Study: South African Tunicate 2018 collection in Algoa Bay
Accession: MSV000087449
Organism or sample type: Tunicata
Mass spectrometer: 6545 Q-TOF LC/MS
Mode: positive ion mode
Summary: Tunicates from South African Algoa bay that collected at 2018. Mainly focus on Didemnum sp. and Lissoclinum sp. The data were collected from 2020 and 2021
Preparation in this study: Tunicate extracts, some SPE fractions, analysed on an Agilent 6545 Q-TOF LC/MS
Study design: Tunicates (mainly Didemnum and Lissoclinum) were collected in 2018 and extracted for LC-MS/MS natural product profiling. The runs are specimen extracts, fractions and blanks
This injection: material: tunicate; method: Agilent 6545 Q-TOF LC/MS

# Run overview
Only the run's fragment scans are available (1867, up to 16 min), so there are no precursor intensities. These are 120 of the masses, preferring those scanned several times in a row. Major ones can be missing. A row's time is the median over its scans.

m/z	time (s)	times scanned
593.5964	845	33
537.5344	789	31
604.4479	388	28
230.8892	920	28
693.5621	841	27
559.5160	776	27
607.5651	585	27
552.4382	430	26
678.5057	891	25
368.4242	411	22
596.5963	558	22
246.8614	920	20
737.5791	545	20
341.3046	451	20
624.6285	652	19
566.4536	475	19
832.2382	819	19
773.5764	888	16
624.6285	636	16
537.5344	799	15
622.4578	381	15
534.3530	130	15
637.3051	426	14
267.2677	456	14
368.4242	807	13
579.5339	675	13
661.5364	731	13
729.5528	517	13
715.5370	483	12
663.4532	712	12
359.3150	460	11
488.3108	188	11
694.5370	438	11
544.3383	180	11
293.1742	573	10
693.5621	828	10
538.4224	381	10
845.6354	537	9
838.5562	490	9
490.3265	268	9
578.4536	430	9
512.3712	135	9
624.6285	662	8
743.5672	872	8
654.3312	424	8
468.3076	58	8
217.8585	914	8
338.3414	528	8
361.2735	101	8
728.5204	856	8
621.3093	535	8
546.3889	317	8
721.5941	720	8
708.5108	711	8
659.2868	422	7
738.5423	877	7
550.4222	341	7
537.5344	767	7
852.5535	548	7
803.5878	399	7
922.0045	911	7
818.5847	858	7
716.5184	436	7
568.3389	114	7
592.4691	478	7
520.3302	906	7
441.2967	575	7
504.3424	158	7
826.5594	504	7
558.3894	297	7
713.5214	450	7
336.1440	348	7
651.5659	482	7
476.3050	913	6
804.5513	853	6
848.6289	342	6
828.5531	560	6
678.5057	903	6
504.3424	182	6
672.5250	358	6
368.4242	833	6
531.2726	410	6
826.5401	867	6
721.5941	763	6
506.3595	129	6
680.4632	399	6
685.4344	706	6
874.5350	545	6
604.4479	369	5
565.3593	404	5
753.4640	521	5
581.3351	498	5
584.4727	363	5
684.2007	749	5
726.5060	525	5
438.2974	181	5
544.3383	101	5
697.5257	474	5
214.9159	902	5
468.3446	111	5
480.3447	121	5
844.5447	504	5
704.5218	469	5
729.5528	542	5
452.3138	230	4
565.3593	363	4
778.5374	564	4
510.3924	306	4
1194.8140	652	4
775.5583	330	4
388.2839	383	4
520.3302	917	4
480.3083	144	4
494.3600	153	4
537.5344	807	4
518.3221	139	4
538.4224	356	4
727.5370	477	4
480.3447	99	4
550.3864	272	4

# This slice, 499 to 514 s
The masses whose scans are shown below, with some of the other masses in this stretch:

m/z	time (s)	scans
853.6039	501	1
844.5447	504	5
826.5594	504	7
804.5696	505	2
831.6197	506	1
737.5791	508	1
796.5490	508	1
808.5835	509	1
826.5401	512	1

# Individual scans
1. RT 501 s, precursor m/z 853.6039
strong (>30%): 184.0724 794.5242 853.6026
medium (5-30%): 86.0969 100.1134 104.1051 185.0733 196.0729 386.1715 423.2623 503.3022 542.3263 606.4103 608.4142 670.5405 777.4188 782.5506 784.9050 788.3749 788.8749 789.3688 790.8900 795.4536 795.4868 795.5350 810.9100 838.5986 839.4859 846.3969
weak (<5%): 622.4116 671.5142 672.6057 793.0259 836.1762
Tentative composition C47H86N2O9P+. Estimated probability 0.57.
Peaks:
- m/z 853.6026 precursor
- m/z 795.5350 C44H78NO9P+•
- m/z 782.5506 C47H77NO6P+
- m/z 670.5405 C42H72NO5+
- m/z 606.4103 C31H61NO8P+
- m/z 503.3022 C25H46NO7P+•
- m/z 386.1715 C18H29NO6P+
- m/z 196.0729 C6H15NO4P+
- m/z 86.0969 C5H12N+

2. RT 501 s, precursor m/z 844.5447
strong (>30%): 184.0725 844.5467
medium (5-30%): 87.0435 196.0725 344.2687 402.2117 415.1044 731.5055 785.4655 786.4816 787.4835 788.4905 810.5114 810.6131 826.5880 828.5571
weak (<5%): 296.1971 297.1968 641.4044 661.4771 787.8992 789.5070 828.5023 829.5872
Tentative composition C46H80NNaO9P+. A better scan would help confirm this. Estimated probability 0.73.
Peaks:
- m/z 844.5467 precursor
- m/z 789.5070 C45H74O9P+
- m/z 788.4905 C43H74NaO9P+•
- m/z 787.4835 C43H73NaO9P+ (C3H7N lost)
- m/z 786.4816 C43H72NaO9P+•
- m/z 87.0435 C4H7O2+

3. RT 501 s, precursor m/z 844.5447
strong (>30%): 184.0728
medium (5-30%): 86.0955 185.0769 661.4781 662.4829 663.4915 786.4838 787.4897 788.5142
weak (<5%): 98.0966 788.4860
Tentative composition C46H80NNaO9P+. A better scan would help confirm this. Estimated probability 0.73.
Peaks:
- m/z 788.5142 C43H76NNaO8P+ (C3H4O lost)
- m/z 788.4860 C42H72NNaO9P+ (C4H8 lost)
- m/z 98.0966 C6H12N+
- m/z 86.0955 C5H12N+

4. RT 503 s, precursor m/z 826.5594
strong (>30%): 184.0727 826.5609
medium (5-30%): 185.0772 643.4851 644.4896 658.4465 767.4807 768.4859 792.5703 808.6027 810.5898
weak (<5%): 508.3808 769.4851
Tentative composition C45H81NO10P+. A better scan would help confirm this. Estimated probability 0.79.
Peaks:
- m/z 826.5609 precursor
- m/z 767.4807 C42H72O10P+ (C3H9N lost)
- m/z 658.4465 C35H65NO8P+
- m/z 644.4896 C39H66NO6+
- m/z 643.4851 C40H68O4P+

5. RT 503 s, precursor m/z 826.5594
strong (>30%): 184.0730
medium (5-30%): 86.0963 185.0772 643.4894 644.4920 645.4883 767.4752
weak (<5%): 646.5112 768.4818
Tentative composition C45H81NO10P+. A better scan would help confirm this. Estimated probability 0.81.
Peaks:
- m/z 768.4818 C41H71NO10P+ (C4H10 lost)
- m/z 645.4883 C43H65O4+
- m/z 86.0963 C5H12N+

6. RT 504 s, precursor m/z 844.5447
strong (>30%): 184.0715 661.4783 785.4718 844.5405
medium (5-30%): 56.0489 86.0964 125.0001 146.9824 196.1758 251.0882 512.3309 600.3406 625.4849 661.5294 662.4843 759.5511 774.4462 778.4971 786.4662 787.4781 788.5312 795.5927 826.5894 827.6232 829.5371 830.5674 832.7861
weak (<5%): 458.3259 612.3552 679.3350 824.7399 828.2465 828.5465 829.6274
Tentative composition C46H80NNaO9P+. Estimated probability 0.75. Class: Glycerophospholipids.
Peaks:
- m/z 844.5405 precursor
- m/z 786.4662 C42H70NNaO9P+ (C4H10 lost)
- m/z 785.4718 C43H71NaO9P+ (C3H9N lost)
- m/z 600.3406 C32H52NNaO6P+
- m/z 458.3259 C28H44NO4+
- m/z 251.0882 C11H16NaO5+
- m/z 146.9824 C2H5NaO4P+
- m/z 86.0964 C5H12N+
- m/z 56.0489 C3H6N+

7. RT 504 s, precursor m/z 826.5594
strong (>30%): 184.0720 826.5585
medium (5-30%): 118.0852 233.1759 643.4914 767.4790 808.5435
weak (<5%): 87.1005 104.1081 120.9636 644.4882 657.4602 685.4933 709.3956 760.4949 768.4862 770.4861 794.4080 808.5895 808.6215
Tentative composition C45H81NO10P+. Estimated probability 0.83. Class: Glycerophospholipids.
Peaks:
- m/z 826.5585 precursor
- m/z 808.5435 C45H79NO9P+ (H2O lost)
- m/z 685.4933 C42H70O5P+
- m/z 118.0852 C5H12NO2+

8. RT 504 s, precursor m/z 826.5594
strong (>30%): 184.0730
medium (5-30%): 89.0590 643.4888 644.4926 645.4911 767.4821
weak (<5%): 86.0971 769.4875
Tentative composition C45H81NO10P+. A better scan would help confirm this. Estimated probability 0.81.
Peaks:
- m/z 767.4821 C42H72O10P+ (C3H9N lost)
- m/z 86.0971 C5H12N+

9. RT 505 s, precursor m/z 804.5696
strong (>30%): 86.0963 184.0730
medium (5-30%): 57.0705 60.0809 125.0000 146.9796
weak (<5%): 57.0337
Tentative composition C43H83NO10P+. A better scan would help confirm this. Estimated probability 0.68.
Ranked candidates for C43H83NO10P [M]+:
- C=CC(=O)OCCCCCCCCCCCCCCCC(=O)OC(COC(=O)CCCCCCCCCCCCCCC)COP(=O)(O)OCC[N+](C)(C)C, p=12%
- none of these, p=88%
Peaks:
- m/z 125.0000 C2H6O4P+
- m/z 86.0963 C5H12N+
- m/z 60.0809 C3H10N+
- m/z 57.0705 C4H9+
- m/z 57.0337 C3H5O+

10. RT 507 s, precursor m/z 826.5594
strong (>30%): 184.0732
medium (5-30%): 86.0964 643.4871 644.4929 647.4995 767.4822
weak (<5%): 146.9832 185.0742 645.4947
Tentative composition C45H81NO10P+. A better scan would help confirm this. Estimated probability 0.81.
Peaks:
- m/z 767.4822 C42H72O10P+ (C3H9N lost)
- m/z 146.9832 C4H4O4P+
- m/z 86.0964 C5H12N+

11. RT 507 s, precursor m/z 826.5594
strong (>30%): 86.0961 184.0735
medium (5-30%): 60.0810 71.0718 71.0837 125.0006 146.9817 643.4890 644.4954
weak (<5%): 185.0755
Tentative composition C45H81NO10P+. A better scan would help confirm this. Estimated probability 0.81.
Peaks:
- m/z 86.0961 C5H12N+
- m/z 60.0810 C3H10N+

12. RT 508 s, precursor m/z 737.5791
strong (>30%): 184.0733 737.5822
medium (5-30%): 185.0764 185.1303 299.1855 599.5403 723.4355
Tentative composition C39H82N2O8P+. Estimated probability 0.77.
Peaks:
- m/z 737.5822 precursor
- m/z 299.1855 C16H27O5+

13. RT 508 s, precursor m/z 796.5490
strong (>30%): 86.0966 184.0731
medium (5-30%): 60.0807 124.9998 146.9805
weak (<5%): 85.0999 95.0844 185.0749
C44H79NO9P+; most likely C44H78NO9P as [M+H]+. No structure assigned. Estimated probability 0.78. Class: Glycerophospholipids.
Peaks:
- m/z 124.9998 C2H6O4P+
- m/z 95.0844 C7H11+
- m/z 86.0966 C5H12N+
- m/z 60.0807 C3H10N+

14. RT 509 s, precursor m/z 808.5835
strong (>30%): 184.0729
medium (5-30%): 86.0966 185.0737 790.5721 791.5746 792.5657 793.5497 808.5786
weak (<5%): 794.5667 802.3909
phosphatidylcholine; PC 38:5; C46H82NO8P; [M+H]+.
Peaks:
- m/z 808.5786 precursor
- m/z 794.5667 C45H81NO8P+ (CH2 lost)
- m/z 792.5657 C46H81O8P+•
- m/z 790.5721 C46H81NO7P+ (H2O lost)
- m/z 86.0966 C5H12N+

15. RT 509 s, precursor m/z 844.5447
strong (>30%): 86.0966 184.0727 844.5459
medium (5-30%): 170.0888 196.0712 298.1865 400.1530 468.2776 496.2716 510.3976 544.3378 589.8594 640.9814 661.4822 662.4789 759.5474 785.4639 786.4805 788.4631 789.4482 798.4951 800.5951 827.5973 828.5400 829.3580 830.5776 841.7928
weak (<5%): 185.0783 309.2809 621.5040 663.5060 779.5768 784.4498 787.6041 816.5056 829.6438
Tentative composition C46H80NNaO9P+. A better scan would help confirm this. Estimated probability 0.72.
Peaks:
- m/z 844.5459 precursor
- m/z 786.4805 C43H72NaO9P+•
- m/z 496.2716 C28H42NaO4P+•
- m/z 468.2776 C27H42NaO3P+•
- m/z 86.0966 C5H12N+

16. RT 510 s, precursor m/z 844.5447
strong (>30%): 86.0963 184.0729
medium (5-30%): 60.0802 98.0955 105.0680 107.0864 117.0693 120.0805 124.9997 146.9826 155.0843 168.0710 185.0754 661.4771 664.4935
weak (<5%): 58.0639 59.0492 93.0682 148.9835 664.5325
Tentative composition C46H80NNaO9P+. Estimated probability 0.64.
Peaks:
- m/z 155.0843 C12H11+
- m/z 120.0805 C8H10N+
- m/z 117.0693 C9H9+
- m/z 98.0955 C6H12N+
- m/z 86.0963 C5H12N+
- m/z 60.0802 C3H10N+
- m/z 59.0492 C3H7O+

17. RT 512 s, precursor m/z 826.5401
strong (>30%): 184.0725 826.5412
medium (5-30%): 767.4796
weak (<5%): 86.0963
PC 40:10, C48H76NO8P, [M+H]+; phosphatidylcholine by its class-specific fragments.
Peaks:
- m/z 826.5412 precursor
- m/z 86.0963 C5H12N+

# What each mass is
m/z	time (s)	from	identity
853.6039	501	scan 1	tentatively C47H86N2O9P+
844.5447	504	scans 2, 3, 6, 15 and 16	tentatively C46H80NNaO9P+
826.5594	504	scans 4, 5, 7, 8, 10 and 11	tentatively C45H81NO10P+
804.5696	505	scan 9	tentatively C43H83NO10P+
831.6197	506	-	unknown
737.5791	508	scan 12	tentatively C39H82N2O8P+
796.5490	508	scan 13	probably C44H78NO9P [M+H]+
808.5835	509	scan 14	PC 38:5, C46H82NO8P [M+H]+
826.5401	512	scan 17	PC 40:10, C48H76NO8P [M+H]+